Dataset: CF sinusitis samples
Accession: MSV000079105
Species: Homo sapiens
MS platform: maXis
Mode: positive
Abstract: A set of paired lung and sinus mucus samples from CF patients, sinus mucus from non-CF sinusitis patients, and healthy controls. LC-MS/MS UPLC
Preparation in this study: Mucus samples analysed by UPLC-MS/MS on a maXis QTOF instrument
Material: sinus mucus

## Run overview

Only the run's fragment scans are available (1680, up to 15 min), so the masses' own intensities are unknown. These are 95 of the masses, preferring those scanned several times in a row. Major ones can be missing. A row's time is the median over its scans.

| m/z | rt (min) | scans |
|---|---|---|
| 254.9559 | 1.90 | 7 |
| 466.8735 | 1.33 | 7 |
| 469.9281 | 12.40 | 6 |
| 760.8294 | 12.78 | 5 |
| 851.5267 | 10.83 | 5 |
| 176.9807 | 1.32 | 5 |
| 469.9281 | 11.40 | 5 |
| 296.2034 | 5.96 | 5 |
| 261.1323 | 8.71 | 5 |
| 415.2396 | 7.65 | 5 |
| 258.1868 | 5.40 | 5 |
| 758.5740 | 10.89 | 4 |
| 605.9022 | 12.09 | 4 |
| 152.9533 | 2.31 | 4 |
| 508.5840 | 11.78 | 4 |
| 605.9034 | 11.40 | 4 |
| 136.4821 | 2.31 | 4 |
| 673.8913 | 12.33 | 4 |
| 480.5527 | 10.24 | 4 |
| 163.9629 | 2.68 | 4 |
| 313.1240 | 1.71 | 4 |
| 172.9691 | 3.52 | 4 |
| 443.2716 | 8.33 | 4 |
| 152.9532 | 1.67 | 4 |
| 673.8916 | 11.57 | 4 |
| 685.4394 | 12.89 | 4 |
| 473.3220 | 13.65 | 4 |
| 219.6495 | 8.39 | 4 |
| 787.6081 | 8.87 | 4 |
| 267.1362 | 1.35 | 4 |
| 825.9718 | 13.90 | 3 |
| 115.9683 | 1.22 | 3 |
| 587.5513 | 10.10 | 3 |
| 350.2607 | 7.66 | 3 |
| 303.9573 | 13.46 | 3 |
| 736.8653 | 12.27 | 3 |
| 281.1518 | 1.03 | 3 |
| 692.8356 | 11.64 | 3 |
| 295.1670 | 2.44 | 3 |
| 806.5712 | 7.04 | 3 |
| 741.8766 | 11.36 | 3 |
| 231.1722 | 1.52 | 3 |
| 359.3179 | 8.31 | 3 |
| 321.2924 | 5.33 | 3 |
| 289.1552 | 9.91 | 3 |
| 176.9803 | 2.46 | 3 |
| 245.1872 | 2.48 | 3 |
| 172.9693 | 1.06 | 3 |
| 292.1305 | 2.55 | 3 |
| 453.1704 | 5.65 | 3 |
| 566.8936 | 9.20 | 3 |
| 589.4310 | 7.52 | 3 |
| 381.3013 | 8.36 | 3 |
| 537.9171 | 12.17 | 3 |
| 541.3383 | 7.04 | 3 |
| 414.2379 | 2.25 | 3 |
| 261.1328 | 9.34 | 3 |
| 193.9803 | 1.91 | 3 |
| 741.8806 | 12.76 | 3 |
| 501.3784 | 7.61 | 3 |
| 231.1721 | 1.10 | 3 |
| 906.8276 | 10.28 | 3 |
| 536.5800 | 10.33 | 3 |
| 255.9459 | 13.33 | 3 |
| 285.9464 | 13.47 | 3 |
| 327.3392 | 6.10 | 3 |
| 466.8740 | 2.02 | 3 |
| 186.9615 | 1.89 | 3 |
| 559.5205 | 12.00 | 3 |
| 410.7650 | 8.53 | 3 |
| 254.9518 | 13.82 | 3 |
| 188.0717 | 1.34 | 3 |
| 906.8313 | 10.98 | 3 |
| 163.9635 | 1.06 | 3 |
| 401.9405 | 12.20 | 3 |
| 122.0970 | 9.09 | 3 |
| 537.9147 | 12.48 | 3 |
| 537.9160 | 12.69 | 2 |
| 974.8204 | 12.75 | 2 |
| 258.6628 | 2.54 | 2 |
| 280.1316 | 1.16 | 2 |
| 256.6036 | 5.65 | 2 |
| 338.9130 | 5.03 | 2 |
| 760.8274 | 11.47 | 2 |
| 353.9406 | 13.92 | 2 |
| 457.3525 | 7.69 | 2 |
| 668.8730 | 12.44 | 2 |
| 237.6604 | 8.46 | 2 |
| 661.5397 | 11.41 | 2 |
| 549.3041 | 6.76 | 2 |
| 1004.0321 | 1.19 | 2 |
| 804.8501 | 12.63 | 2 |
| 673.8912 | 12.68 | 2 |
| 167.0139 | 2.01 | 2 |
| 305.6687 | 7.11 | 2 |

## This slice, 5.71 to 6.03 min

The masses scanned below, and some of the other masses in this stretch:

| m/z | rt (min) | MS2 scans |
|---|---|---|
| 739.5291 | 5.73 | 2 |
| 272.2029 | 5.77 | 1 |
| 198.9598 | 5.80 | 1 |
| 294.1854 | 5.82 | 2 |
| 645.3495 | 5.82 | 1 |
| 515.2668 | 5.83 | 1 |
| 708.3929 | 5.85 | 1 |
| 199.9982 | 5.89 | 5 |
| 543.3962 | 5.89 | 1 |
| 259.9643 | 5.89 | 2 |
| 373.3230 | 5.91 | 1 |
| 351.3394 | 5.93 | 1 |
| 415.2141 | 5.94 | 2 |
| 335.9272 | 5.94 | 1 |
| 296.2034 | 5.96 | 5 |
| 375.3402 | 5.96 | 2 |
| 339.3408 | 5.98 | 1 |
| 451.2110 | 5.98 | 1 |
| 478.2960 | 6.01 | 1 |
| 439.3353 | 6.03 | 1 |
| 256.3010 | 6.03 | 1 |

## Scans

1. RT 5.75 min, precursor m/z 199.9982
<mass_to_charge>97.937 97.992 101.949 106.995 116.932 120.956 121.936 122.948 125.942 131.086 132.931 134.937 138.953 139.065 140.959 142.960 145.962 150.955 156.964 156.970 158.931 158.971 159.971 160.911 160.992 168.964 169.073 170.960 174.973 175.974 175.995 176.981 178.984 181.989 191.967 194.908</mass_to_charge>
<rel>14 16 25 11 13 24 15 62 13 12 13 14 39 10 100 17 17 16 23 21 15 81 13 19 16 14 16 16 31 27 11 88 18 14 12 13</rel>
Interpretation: Likely inorganic or metal-containing ion. Confidence 0.80.

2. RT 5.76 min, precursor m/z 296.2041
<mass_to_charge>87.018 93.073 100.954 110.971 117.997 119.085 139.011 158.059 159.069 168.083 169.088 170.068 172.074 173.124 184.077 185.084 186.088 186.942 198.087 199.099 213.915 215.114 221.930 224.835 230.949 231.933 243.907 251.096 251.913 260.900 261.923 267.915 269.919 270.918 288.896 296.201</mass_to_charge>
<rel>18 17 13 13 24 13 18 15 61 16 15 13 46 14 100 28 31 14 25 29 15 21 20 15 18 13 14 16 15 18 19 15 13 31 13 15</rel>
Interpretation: No formula scored well. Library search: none.

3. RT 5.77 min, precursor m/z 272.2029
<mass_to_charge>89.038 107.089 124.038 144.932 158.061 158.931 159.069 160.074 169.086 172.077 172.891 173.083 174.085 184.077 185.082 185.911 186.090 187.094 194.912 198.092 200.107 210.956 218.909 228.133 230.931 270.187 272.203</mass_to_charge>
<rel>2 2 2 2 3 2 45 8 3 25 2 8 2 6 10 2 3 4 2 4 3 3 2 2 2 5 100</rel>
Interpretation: Tentatively 2-Nonylquinolin-4(1h)-One, CCCCCCCCCc1cc(=O)c2ccccc2[nH]1 or a related isomer (C18H25NO, [M+H]+). A better scan would help confirm this. Confidence 0.52.
Annotated peaks:
- 158.061: C10H8NO+
- 159.069: C10H9NO+•
- 172.077: C11H10NO+
- 200.107: C13H14NO+ loss of C5H12
- 272.203: C18H26NO+ precursor
Structure candidates for C18H25NO [M+H]+, most likely first:
- 2-Nonylquinolin-4(1h)-One, CCCCCCCCCc1cc(=O)c2ccccc2[nH]1 (25%)
- not listed (75%)

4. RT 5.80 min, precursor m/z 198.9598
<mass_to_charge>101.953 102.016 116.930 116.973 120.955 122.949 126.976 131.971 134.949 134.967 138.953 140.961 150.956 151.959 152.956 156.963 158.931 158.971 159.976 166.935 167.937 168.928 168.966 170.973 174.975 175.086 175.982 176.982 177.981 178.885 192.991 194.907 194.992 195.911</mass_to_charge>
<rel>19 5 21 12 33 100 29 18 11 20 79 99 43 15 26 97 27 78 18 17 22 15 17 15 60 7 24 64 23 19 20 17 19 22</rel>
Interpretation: Likely inorganic or metal-containing ion. Confidence 0.80.

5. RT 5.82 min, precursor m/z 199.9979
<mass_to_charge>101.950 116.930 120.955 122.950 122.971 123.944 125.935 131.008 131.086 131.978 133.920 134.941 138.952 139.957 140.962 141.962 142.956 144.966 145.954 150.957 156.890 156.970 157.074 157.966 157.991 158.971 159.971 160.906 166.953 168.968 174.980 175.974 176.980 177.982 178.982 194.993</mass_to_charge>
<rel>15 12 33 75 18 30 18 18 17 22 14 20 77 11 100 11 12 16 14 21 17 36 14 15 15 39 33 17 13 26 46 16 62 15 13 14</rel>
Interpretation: Likely inorganic or metal-containing ion. Confidence 0.80.

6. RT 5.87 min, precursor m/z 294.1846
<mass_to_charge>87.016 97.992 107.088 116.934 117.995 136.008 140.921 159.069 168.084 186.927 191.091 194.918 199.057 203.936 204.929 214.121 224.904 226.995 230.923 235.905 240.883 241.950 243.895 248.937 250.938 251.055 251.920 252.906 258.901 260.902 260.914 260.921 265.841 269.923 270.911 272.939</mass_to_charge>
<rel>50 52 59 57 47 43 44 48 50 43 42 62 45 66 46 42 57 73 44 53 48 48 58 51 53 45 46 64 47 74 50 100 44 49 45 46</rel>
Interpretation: Appears at about the same time as scan 3, and the two masses fit one molecule, C18H25NO, as [M+H]+ there and [M+Na]+ here. That would make the ion C18H25NNaO+.

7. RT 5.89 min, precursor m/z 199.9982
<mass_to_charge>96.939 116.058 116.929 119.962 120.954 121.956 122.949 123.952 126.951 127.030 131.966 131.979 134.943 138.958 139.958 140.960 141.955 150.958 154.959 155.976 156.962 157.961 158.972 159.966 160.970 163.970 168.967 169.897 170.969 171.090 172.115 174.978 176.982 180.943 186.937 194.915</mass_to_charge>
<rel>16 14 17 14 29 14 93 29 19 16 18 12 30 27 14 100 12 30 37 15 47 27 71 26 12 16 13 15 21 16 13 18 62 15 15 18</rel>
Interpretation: Likely inorganic or metal-containing ion. Confidence 0.80.

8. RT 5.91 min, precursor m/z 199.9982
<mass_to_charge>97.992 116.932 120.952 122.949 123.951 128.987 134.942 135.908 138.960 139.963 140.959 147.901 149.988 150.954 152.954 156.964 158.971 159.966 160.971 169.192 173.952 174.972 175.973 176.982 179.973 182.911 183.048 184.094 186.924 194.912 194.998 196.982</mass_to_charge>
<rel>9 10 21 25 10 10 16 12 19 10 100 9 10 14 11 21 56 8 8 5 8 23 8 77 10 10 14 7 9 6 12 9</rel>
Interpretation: Likely inorganic or metal-containing ion. Confidence 0.80.

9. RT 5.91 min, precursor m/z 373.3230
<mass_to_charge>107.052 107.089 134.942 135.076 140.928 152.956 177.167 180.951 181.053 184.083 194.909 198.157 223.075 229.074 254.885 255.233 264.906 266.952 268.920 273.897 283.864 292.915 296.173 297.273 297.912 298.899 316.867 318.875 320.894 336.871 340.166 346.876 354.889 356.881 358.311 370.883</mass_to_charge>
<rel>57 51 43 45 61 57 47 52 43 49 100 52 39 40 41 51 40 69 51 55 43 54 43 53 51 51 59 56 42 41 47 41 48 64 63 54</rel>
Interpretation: Ion formula probably C22H42N2NaO+. Another ion of the same compound would help confirm this. Much of the strong signal is not assigned to this ion.

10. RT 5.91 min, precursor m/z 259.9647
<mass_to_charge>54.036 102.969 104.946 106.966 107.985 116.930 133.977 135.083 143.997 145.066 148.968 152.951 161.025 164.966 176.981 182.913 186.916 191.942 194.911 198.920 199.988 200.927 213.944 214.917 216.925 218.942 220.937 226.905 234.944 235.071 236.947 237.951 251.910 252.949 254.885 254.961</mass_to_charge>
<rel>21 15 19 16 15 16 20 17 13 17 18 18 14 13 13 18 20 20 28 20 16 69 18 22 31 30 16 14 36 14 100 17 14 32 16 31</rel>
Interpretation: Likely inorganic or metal-containing ion. Confidence 0.65.

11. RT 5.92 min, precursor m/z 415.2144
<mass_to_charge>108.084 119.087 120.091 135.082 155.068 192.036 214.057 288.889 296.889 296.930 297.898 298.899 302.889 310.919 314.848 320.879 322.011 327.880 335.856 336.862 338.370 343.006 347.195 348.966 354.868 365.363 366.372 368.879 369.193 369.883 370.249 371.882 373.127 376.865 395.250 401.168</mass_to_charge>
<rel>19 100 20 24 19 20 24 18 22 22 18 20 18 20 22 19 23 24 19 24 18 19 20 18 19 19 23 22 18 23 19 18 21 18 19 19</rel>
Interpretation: Ion formula probably C22H32NaO6+. A better scan would help confirm this. Much of the strong signal is not assigned to this ion.

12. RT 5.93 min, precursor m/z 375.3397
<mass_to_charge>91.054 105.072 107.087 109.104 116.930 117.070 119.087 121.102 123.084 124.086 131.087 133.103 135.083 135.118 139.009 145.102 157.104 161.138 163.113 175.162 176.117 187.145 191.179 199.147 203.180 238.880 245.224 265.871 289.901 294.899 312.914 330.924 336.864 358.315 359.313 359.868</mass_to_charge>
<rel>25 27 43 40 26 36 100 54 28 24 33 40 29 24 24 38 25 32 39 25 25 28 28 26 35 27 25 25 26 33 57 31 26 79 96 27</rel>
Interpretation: Likely formula C24H42N2O ([M+H]+, ion C24H43N2O+). Much of the strong signal is not assigned to this ion.

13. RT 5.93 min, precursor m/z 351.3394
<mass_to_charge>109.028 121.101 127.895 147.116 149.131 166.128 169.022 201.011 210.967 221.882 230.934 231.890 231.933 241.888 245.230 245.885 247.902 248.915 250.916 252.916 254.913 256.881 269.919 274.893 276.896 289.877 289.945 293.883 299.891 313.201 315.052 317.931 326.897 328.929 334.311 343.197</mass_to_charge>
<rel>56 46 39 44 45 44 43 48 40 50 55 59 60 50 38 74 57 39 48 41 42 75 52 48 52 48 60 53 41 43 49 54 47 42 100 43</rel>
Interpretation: Ion formula probably C22H43N2O+. Much of the strong signal is not assigned to this ion.

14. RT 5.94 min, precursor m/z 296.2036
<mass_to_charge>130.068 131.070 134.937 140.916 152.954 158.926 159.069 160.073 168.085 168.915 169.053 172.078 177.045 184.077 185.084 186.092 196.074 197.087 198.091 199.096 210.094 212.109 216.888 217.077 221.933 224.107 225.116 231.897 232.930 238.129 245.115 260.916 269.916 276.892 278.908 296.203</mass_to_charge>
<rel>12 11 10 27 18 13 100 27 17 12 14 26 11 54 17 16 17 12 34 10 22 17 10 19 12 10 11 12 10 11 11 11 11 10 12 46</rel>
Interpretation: Ion formula C20H26NO+; adduct and structure open.

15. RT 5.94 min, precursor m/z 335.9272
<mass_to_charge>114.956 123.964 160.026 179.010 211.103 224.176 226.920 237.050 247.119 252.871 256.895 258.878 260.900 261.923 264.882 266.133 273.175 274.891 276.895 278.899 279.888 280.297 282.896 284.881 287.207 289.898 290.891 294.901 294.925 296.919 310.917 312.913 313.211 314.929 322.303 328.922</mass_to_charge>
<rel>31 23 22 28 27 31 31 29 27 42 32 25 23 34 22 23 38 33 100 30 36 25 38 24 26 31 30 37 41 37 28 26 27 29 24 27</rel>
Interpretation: Likely inorganic or metal-containing ion. Confidence 0.65.

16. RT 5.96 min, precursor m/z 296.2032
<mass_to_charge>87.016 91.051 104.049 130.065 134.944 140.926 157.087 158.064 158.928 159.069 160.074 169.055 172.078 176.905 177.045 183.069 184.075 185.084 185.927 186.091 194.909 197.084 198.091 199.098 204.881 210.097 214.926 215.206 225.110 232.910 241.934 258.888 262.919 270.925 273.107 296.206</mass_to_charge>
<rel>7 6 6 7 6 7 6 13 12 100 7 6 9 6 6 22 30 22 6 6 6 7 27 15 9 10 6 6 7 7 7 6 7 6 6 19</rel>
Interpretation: Ion formula C20H26NO+; adduct and structure open. A better scan would help confirm this. Confidence 0.92.
Annotated peaks:
- 159.069: C10H9NO+•
- 183.069: C12H9NO+•
- 185.084: C12H11NO+•
- 198.091: C13H12NO+ loss of C7H14

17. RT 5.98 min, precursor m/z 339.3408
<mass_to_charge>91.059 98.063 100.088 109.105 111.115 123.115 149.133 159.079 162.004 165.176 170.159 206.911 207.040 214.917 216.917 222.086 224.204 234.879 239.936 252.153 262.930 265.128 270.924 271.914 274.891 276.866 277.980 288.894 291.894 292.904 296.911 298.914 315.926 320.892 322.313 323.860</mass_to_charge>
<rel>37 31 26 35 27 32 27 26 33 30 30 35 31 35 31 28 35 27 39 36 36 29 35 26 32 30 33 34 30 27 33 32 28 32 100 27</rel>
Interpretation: Precursor loses NH3 to 322.313. No formula scored well. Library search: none.

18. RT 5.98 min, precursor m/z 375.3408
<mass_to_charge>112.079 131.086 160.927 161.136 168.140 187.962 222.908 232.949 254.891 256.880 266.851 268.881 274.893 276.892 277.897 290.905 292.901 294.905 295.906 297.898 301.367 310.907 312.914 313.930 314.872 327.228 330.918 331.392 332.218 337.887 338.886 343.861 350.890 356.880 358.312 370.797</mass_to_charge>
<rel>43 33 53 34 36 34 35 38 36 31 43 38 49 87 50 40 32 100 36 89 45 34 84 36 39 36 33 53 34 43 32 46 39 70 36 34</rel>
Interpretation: Ion formula C24H43N2O+; adduct and structure open. A better scan would help confirm this. Much of the strong signal is not assigned to this ion.

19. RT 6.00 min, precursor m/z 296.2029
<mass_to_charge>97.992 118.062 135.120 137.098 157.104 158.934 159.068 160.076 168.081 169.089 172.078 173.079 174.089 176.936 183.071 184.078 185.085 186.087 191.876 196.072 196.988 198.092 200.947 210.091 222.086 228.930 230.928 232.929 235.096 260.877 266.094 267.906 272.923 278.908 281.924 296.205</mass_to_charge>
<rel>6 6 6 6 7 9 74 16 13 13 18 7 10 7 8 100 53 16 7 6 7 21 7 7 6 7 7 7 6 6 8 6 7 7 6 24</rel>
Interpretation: Ion formula C20H26NO+; adduct and structure open. A better scan would help confirm this. Confidence 0.92.
Annotated peaks:
- 159.068: C10H9NO+•
- 160.076: C10H10NO+
- 168.081: C12H10N+
- 169.089: C12H11N+•
- 185.085: C12H11NO+•
- 198.092: C13H12NO+ loss of C7H14
- 296.205: C20H26NO+ precursor

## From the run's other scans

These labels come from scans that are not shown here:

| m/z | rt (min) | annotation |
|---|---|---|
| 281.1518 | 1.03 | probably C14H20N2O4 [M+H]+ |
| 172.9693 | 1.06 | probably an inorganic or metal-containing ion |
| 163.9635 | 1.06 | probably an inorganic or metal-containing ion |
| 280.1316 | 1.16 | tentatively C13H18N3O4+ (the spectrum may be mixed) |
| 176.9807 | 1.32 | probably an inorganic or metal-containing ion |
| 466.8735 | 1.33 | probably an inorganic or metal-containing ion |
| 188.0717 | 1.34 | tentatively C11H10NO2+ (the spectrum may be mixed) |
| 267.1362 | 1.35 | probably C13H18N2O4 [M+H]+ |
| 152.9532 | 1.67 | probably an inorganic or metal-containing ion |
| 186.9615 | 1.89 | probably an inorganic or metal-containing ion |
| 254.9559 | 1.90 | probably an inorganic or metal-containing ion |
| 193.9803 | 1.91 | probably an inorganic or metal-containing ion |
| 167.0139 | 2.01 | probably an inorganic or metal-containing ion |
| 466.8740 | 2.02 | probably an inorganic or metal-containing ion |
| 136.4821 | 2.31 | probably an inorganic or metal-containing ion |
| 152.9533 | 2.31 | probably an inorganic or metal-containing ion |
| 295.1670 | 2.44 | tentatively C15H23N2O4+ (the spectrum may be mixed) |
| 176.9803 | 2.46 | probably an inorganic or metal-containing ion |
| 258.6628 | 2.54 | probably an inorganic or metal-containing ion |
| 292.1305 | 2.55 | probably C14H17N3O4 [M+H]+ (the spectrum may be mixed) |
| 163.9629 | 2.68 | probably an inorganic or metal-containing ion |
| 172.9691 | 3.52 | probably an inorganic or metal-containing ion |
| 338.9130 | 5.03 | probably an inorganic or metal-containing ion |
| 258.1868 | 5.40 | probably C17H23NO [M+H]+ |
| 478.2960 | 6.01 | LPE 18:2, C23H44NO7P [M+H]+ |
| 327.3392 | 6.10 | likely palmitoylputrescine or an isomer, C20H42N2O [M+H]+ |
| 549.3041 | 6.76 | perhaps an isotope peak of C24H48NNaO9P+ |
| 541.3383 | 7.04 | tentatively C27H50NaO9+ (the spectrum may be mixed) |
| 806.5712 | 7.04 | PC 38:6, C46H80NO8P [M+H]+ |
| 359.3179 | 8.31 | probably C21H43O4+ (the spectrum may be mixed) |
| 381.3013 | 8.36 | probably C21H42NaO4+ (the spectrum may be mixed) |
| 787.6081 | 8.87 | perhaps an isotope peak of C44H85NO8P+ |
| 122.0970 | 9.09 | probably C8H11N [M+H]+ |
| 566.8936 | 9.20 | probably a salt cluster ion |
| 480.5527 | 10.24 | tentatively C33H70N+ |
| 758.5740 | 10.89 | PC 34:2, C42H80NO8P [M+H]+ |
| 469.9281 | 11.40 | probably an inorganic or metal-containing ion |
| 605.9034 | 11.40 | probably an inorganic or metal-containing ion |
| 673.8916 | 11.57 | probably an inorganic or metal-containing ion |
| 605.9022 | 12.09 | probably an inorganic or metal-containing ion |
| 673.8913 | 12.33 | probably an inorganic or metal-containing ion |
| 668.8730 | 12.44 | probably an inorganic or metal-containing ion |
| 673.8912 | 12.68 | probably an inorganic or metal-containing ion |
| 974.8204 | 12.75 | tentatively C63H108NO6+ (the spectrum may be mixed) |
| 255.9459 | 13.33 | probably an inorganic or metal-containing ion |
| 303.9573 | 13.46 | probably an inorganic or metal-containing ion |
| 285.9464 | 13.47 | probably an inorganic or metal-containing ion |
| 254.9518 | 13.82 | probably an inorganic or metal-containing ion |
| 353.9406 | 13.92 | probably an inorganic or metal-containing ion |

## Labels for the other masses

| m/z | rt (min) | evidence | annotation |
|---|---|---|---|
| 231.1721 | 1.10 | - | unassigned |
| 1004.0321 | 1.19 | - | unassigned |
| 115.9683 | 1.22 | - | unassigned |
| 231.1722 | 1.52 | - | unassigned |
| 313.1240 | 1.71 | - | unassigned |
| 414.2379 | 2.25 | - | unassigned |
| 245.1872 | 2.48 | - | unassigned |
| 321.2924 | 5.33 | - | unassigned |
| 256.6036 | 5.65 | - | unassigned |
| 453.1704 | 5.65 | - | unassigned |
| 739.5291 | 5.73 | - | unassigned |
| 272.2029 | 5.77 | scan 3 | tentatively 2-Nonylquinolin-4(1h)-One or an isomer, C18H25NO [M+H]+ |
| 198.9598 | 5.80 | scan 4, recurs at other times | probably an inorganic or metal-containing ion (perhaps background, or a peak's tail) |
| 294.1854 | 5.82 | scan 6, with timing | probably [M+Na]+ of the molecule that gives 272.2029 (tentatively 2-Nonylquinolin-4(1h)-One or an isomer) |
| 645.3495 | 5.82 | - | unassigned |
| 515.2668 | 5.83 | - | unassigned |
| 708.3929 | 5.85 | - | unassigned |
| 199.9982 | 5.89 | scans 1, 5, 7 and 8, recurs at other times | probably an inorganic or metal-containing ion (perhaps background, or a peak's tail) |
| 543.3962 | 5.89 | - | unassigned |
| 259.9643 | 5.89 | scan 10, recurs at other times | probably an inorganic or metal-containing ion (perhaps background, or a peak's tail) |
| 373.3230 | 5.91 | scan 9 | tentatively C22H42N2NaO+ (the spectrum may be mixed) |
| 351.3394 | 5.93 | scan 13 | tentatively C22H43N2O+ (the spectrum may be mixed) |
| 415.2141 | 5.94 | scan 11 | tentatively C22H32NaO6+ (the spectrum may be mixed) |
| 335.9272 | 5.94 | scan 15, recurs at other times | probably an inorganic or metal-containing ion (perhaps background, or a peak's tail) |
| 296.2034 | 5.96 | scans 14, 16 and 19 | probably C20H26NO+ |
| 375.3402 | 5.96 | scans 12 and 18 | probably C24H42N2O [M+H]+ (the spectrum may be mixed) |
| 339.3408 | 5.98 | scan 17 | unassigned |
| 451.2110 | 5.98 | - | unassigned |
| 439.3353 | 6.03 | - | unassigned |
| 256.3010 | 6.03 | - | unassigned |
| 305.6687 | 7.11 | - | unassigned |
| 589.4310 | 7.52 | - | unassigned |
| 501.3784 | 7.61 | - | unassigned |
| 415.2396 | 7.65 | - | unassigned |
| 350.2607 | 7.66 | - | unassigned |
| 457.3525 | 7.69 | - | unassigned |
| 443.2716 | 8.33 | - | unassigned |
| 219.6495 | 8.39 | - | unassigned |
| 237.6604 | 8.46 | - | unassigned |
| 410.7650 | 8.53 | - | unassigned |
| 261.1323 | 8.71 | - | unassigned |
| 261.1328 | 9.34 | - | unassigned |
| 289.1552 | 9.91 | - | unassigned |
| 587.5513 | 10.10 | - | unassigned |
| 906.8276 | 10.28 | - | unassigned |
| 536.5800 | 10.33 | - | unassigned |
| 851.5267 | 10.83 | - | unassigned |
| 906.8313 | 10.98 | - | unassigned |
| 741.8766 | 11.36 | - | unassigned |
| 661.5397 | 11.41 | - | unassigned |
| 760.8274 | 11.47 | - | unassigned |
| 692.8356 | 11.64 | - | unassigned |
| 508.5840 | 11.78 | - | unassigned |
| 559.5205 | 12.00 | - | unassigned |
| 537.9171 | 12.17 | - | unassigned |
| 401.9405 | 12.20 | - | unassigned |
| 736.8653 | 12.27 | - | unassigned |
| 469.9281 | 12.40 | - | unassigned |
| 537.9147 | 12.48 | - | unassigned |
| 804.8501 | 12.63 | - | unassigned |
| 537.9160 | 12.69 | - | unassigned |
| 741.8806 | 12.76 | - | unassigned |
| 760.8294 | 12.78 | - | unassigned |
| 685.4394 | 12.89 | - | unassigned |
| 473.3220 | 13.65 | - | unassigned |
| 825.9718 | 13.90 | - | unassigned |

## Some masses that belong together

- At 5.77 min, 2 masses probably come from one molecule, tentatively 2-Nonylquinolin-4(1h)-One or an isomer (C18H25NO): 272.2029 [M+H]+ and 294.1854 [M+Na]+.